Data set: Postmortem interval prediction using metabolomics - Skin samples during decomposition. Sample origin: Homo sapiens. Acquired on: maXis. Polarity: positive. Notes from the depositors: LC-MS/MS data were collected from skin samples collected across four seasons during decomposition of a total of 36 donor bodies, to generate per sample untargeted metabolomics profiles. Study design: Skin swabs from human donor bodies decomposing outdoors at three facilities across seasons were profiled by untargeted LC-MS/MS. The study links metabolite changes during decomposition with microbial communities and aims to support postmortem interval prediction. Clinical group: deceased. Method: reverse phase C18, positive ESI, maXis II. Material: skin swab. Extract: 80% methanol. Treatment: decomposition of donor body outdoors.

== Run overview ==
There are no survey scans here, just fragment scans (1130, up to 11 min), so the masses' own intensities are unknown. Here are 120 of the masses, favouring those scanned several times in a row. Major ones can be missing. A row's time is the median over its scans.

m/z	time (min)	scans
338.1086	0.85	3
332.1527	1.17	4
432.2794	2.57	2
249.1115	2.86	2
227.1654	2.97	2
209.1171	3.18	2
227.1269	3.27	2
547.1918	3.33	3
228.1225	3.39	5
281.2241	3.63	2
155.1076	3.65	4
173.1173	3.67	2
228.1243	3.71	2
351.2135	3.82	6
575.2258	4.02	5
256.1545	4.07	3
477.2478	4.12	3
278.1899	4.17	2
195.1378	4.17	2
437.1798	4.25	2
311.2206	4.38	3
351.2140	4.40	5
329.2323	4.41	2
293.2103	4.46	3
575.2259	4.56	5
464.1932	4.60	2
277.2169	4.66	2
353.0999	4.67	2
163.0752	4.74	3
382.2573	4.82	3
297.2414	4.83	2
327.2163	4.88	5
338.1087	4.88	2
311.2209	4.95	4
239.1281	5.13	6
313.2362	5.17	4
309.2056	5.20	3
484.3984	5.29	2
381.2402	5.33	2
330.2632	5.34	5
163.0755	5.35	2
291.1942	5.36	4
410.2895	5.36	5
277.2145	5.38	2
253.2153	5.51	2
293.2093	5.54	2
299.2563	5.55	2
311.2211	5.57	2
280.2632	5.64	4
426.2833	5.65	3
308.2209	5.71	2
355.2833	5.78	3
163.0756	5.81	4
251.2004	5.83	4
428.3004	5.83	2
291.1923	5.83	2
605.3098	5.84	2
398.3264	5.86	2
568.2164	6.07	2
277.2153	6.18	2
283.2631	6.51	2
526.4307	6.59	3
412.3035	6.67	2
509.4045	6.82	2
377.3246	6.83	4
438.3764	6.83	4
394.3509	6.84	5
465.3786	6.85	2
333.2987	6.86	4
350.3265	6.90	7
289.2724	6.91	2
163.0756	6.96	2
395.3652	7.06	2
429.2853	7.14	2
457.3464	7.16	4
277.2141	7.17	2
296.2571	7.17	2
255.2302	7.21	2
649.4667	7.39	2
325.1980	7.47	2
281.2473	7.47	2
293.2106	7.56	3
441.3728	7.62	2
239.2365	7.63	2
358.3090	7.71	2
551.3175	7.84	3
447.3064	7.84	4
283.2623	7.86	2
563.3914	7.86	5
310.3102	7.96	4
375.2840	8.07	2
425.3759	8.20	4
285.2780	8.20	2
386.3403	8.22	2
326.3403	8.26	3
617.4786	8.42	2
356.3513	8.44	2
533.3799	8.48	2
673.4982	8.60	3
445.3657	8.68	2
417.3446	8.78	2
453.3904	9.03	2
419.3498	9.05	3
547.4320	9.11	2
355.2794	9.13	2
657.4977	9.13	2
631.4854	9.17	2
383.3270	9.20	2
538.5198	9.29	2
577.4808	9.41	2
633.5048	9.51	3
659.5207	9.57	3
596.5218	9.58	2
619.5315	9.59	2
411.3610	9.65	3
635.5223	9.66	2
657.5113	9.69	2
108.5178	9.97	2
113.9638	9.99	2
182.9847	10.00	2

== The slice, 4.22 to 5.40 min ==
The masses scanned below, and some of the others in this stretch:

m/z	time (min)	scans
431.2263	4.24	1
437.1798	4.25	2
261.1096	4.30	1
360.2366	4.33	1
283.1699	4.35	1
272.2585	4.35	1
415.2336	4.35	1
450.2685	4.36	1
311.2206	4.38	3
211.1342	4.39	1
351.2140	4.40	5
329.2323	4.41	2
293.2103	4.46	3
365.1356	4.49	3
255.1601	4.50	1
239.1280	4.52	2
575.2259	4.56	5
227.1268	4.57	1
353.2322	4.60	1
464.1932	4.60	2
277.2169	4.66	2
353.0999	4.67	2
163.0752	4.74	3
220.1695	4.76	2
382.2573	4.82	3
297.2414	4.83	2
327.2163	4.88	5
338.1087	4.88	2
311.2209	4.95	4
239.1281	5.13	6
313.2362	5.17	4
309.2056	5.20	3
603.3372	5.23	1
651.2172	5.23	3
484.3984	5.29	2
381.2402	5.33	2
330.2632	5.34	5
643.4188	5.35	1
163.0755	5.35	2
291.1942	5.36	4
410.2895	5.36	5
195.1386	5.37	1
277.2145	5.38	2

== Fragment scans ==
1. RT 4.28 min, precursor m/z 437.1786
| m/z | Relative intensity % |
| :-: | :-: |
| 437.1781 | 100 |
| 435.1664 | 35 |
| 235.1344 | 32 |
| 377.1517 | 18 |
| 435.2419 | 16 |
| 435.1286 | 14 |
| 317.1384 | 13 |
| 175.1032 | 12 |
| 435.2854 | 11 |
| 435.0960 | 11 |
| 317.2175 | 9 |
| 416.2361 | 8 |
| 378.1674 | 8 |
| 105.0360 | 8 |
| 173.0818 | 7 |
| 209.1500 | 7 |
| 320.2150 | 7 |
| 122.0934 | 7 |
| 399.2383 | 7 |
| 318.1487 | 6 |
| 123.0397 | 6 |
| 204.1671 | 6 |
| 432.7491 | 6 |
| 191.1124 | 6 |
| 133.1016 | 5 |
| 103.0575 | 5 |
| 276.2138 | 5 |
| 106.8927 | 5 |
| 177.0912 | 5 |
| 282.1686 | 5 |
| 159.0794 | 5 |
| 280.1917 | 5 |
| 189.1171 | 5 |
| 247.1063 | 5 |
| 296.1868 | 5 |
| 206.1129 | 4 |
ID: Ion formula probably C20H30NaO9+. This scan alone may not settle the call.

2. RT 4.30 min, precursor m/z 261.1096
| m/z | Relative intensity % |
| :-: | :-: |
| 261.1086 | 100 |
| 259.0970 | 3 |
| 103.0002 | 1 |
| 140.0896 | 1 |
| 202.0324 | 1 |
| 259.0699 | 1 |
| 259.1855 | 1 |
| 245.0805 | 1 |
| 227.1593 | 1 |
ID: Ion formula probably C13H18NaO4+. This scan alone may not settle the call.

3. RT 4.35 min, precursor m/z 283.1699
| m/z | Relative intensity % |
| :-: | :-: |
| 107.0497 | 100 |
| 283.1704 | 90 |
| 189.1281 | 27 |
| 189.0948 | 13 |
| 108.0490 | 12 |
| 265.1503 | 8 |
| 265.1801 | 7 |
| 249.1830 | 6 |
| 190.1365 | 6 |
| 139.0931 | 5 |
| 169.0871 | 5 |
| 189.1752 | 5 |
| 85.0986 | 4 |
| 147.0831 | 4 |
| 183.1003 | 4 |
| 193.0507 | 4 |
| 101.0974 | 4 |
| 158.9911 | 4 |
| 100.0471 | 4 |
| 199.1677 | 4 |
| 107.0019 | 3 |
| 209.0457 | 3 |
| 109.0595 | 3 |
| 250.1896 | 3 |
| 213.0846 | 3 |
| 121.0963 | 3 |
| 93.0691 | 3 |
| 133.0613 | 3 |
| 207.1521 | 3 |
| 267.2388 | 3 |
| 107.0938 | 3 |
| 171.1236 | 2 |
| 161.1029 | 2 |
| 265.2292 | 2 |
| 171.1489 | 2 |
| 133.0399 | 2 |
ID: Ion formula C19H23O2+; adduct and structure open. This scan alone may not settle the call.
Peak formulas, by exact mass: m/z 283.1704 C19H23O2+ precursor; m/z 189.1281 C13H17O+; m/z 107.0497 C7H7O+

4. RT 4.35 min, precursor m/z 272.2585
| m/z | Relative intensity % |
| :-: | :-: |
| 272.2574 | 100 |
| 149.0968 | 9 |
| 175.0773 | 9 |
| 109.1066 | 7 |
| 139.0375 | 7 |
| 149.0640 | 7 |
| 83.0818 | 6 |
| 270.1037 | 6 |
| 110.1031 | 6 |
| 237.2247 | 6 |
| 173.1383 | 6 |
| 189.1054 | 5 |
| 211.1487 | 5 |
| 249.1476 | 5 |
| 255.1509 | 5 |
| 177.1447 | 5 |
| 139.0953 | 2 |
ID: Ion formula probably C16H34NO2+. This scan alone may not settle the call.

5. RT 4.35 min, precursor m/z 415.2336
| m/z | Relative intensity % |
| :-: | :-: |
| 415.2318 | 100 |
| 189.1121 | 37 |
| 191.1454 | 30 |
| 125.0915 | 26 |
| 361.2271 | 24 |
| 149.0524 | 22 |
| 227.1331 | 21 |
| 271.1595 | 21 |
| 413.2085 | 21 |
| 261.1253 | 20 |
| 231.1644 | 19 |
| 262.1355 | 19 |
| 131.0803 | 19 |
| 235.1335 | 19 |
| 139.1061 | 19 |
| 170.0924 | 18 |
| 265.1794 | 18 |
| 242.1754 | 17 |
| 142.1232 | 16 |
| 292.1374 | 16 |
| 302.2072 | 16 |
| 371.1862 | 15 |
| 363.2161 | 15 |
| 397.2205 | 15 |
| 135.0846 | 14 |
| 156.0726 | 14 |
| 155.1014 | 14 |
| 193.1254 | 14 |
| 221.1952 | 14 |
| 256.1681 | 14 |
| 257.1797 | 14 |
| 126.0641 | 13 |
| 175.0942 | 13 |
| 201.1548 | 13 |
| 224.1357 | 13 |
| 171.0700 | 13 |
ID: Ion formula probably C21H35O8+. May be an in-source fragment. Much of the strong signal is not assigned to this ion.

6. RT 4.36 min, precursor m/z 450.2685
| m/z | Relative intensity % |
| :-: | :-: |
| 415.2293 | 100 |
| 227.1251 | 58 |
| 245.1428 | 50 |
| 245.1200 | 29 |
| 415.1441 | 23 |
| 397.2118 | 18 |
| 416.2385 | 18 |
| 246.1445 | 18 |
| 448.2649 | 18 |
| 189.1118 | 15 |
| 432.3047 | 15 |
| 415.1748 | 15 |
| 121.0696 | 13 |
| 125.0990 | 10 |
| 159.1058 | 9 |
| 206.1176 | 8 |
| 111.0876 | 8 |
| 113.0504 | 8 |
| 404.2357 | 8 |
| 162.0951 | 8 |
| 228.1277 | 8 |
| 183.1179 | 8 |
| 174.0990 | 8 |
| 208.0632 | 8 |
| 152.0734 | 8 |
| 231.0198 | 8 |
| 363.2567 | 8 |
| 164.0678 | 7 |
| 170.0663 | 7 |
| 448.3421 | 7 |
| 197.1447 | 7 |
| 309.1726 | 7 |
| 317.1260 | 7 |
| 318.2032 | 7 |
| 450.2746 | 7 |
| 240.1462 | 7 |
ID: Ion formula C21H40NO9+; adduct and structure open. This scan alone may not settle the call.
Peak formulas, by exact mass: m/z 450.2746 C21H40NO9+ precursor; m/z 415.2293 C21H35O8+; m/z 240.1462 C9H22NO6+; m/z 206.1176 C12H16NO2+; m/z 189.1118 C9H17O4+; m/z 183.1179 C14H15+; m/z 170.0663 C4H12NO6+

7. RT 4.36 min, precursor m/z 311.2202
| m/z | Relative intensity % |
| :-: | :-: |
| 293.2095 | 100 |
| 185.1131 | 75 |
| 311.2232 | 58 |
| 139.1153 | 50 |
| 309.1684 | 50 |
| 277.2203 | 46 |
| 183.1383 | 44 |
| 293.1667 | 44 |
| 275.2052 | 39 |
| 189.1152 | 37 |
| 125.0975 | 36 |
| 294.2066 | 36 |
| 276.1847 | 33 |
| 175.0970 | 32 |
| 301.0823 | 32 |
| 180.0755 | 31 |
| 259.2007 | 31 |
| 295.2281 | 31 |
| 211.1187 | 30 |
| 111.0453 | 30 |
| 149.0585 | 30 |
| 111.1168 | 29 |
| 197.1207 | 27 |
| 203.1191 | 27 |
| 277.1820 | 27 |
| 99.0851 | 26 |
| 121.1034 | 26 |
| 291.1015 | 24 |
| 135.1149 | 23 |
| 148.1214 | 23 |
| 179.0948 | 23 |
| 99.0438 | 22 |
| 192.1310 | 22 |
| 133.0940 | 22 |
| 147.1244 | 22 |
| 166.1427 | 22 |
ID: Ion formula probably C18H31O4+. Much of the strong signal is not assigned to this ion.

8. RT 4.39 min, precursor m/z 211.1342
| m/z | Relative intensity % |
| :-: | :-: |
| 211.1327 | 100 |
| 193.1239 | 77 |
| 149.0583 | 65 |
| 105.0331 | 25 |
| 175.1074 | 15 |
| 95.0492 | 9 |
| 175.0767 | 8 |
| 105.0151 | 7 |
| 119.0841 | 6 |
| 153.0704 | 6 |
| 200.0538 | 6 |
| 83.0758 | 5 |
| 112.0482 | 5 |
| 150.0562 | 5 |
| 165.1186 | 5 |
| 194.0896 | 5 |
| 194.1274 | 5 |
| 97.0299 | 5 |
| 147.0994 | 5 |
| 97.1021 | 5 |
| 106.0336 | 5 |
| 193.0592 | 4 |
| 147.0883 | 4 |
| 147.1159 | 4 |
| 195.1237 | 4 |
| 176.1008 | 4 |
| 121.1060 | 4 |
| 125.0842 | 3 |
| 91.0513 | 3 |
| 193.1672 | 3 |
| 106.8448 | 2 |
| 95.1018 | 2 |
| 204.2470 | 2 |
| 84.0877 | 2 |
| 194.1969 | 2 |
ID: Ion formula C12H19O3+; adduct and structure open. This scan alone may not settle the call.
Peak formulas, by exact mass: m/z 211.1327 C12H19O3+ precursor; m/z 193.1239 C12H17O2+; m/z 149.0583 C9H9O2+; m/z 147.1159 C11H15+; m/z 119.0841 C9H11+; m/z 105.0331 C7H5O+; m/z 97.1021 C7H13+; m/z 97.0299 C5H5O2+; m/z 95.0492 C6H7O+

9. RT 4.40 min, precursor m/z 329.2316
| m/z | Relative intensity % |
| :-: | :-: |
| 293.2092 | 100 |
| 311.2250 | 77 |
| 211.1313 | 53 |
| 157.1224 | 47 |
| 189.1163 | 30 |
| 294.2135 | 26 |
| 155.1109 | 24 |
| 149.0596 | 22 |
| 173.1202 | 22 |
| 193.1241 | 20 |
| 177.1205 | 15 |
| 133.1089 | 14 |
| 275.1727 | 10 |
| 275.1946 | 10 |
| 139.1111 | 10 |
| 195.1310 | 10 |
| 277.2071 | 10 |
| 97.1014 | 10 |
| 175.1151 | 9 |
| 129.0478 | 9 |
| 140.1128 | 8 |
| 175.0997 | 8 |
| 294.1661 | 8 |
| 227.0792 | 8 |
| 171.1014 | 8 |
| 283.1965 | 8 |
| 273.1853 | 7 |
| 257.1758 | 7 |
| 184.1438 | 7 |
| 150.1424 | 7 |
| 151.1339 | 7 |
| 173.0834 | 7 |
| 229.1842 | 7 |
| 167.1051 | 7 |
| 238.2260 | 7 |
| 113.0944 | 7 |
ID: Ion formula C18H33O5+; adduct and structure open. This scan alone may not settle the call.
Peak formulas, by exact mass: m/z 311.2250 C18H31O4+; m/z 293.2092 C18H29O3+; m/z 257.1758 C14H25O4+; m/z 211.1313 C12H19O3+; m/z 171.1014 C9H15O3+; m/z 167.1051 C10H15O2+; m/z 157.1224 C9H17O2+; m/z 149.0596 C9H9O2+; m/z 139.1111 C9H15O+; m/z 113.0944 C7H13O+; m/z 97.1014 C7H13+

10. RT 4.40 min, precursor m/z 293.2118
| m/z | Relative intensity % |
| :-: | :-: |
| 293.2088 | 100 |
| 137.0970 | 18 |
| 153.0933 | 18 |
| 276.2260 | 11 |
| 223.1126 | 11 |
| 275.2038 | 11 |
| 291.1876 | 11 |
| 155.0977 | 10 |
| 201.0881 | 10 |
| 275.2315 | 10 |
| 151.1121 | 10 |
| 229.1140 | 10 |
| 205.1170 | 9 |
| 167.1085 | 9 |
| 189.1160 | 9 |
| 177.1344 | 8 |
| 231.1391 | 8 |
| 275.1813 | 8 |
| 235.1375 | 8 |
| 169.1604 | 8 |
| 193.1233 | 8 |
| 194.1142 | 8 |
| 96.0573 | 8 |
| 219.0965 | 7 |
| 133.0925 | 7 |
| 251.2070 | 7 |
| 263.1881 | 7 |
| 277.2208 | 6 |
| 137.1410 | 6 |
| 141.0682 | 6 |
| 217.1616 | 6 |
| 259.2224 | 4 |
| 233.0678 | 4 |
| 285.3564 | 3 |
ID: Ion formula C18H29O3+; adduct and structure open. This scan alone may not settle the call.

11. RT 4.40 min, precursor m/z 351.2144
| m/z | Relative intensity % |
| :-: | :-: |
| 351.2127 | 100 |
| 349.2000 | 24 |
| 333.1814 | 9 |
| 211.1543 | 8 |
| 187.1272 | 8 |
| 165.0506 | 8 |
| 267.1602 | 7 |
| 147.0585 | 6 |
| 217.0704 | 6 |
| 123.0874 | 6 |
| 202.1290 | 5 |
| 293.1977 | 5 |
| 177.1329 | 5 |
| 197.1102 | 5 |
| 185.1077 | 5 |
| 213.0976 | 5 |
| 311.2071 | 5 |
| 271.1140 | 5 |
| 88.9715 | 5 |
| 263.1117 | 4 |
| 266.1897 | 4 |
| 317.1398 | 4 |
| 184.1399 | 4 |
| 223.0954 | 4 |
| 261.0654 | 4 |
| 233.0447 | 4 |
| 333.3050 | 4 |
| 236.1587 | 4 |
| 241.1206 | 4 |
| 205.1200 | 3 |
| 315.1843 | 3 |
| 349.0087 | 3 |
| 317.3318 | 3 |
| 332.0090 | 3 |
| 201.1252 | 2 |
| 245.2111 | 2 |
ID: Ion formula probably C20H31O5+. This scan alone may not settle the call.

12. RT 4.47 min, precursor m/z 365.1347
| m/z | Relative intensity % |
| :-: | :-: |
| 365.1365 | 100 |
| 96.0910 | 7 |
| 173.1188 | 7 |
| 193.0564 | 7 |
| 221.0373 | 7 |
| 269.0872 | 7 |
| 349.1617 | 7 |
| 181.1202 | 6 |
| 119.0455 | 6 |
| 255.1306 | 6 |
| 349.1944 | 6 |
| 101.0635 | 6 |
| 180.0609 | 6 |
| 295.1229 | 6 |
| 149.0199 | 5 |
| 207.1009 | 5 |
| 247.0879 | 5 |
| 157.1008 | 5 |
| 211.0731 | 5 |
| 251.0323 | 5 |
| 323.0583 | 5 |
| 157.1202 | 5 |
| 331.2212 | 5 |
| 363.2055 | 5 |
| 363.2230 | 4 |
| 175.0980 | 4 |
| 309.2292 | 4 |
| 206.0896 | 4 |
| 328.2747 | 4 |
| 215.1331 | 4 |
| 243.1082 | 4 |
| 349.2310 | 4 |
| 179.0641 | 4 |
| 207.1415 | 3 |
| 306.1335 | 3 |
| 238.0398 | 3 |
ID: Ion formula C20H22NaO5+; adduct and structure open. Another ion of the same compound would help confirm this.

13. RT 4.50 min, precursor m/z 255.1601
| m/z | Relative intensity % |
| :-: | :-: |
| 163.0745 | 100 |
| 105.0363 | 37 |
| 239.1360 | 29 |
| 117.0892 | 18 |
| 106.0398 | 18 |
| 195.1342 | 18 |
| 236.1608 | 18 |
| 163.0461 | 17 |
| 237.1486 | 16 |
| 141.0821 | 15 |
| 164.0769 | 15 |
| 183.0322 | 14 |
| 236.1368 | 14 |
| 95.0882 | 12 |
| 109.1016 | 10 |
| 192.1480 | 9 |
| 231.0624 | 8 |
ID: Precursor loses H2O to 237.1486. Small ions: 109.1016 C8H13+. No formula scored well. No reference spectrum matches.

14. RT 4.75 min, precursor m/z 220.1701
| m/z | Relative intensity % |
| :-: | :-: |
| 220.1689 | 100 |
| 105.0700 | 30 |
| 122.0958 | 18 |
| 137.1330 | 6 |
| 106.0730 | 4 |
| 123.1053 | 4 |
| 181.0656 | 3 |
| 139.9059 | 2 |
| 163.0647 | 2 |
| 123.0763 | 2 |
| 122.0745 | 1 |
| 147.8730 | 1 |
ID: Ion C14H22NO+, likely [M+H]+ of C14H21NO; structure open. Likely class: Fatty Acyls.
Peak formulas, by exact mass: m/z 220.1689 C14H22NO+ precursor; m/z 137.1330 C10H17+; m/z 122.0958 C8H12N+; m/z 105.0700 C8H9+
Candidates for C14H21NO [M+H]+, with the chance of each: 3-methyl-N-(2-phenylethyl)pentanamide, CCC(C)CC(=O)NCCc1ccccc1 (0.13); Phenylethylamide 219.2, CCCCCC(=O)NCCc1ccccc1 (0.09); none of these (0.78)

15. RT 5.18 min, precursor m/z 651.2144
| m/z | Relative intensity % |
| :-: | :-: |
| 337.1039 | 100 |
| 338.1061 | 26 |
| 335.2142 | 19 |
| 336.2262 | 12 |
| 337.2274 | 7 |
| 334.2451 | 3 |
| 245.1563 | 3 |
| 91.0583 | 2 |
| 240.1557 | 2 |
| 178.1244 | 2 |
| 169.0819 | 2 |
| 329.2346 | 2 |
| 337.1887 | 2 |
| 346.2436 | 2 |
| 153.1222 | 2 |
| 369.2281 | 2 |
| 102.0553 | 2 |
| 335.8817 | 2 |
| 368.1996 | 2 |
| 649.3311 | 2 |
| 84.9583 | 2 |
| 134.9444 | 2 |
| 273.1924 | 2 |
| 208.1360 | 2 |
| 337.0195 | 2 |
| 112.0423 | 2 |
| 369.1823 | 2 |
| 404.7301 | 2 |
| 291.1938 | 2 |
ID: Ion formula C36H36NaO10+; adduct and structure open.

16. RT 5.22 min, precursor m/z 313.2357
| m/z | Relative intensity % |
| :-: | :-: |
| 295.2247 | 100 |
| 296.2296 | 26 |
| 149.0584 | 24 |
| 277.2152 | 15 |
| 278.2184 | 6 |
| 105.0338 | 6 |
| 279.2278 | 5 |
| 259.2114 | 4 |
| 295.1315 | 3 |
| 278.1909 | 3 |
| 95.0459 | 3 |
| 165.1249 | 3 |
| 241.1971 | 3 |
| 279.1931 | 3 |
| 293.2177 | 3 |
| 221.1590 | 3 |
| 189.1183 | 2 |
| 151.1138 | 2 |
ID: Ion C18H33O4+, likely [M+H]+ of C18H32O4; structure open.
Peak formulas, by exact mass: m/z 295.2247 C18H31O3+; m/z 277.2152 C18H29O2+; m/z 149.0584 C9H9O2+; m/z 105.0338 C7H5O+

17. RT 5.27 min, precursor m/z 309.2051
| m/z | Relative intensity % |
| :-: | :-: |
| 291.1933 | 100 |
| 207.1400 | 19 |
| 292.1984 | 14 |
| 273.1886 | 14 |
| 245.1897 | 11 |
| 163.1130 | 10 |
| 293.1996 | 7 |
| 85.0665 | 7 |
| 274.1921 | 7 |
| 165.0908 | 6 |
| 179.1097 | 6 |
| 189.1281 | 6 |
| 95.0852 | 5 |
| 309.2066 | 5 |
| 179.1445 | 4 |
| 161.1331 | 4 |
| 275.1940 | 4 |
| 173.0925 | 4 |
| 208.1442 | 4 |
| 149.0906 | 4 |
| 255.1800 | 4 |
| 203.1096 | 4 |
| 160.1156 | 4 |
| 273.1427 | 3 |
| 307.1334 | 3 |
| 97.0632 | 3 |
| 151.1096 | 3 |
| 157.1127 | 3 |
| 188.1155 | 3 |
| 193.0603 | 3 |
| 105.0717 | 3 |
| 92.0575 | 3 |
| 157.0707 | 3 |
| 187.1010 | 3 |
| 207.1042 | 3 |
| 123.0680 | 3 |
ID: Ion formula probably C18H29O4+.
Peak formulas, by exact mass: m/z 309.2066 C18H29O4+ precursor; m/z 291.1933 C18H27O3+; m/z 245.1897 C17H25O+; m/z 207.1400 C13H19O2+; m/z 189.1281 C13H17O+; m/z 179.1445 C12H19O+; m/z 165.0908 C10H13O2+; m/z 163.1130 C11H15O+; m/z 161.1331 C12H17+; m/z 95.0852 C7H11+; m/z 85.0665 C5H9O+

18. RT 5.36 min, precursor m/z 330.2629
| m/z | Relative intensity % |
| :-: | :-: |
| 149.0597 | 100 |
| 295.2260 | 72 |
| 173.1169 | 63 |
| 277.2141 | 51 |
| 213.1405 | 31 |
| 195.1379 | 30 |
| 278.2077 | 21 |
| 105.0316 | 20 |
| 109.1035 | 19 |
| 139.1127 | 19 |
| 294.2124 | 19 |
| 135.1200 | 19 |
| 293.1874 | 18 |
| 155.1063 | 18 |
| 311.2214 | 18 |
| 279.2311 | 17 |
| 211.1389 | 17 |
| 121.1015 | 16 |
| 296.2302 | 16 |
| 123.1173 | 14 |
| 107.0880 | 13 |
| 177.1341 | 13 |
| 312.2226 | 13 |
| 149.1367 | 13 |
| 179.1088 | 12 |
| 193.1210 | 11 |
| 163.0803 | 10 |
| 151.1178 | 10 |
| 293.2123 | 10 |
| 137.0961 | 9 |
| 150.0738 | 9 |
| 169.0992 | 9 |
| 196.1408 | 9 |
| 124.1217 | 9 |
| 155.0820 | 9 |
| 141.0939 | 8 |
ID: Ion formula C18H36NO4+; adduct and structure open.
Peak formulas, by exact mass: m/z 295.2260 C18H31O3+; m/z 277.2141 C18H29O2+; m/z 173.1169 C9H17O3+; m/z 155.1063 C9H15O2+; m/z 149.0597 C9H9O2+; m/z 139.1127 C9H15O+; m/z 137.0961 C9H13O+; m/z 123.1173 C9H15+; m/z 121.1015 C9H13+

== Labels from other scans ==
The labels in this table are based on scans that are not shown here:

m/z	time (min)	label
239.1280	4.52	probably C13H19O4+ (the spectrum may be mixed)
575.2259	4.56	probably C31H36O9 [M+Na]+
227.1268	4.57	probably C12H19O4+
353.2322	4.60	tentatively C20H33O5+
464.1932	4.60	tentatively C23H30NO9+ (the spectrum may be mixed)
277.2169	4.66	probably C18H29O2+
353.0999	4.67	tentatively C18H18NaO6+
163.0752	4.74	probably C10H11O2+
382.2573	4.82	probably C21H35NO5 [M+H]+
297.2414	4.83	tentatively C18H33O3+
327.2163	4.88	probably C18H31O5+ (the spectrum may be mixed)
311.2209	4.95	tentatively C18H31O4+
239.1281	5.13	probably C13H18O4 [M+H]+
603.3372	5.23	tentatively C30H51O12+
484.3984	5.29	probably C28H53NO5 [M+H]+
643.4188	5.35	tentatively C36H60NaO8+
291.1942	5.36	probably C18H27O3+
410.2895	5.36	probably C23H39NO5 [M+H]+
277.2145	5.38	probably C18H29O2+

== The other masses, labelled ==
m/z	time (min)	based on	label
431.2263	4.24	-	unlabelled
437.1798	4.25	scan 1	tentatively C20H30NaO9+
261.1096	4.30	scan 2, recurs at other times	tentatively C13H18NaO4+ (perhaps background, or a peak's tail)
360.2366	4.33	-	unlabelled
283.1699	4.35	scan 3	probably C19H23O2+
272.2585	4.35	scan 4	tentatively C16H34NO2+
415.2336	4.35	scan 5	tentatively C21H35O8+ (the spectrum may be mixed)
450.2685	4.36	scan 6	probably C21H40NO9+
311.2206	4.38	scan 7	tentatively C18H31O4+ (the spectrum may be mixed)
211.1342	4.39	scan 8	probably C12H19O3+
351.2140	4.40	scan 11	tentatively C20H31O5+
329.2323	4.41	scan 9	probably C18H33O5+
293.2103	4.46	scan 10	probably C18H29O3+
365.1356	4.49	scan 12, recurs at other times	probably C20H22NaO5+ (perhaps background, or a peak's tail)
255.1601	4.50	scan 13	unlabelled
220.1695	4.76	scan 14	probably C14H21NO [M+H]+
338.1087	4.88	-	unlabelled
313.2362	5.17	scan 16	probably C18H32O4 [M+H]+
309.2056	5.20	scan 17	tentatively C18H29O4+
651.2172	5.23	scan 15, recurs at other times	C36H36NaO10+ (perhaps background, or a peak's tail)
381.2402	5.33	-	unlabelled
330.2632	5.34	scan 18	C18H36NO4+
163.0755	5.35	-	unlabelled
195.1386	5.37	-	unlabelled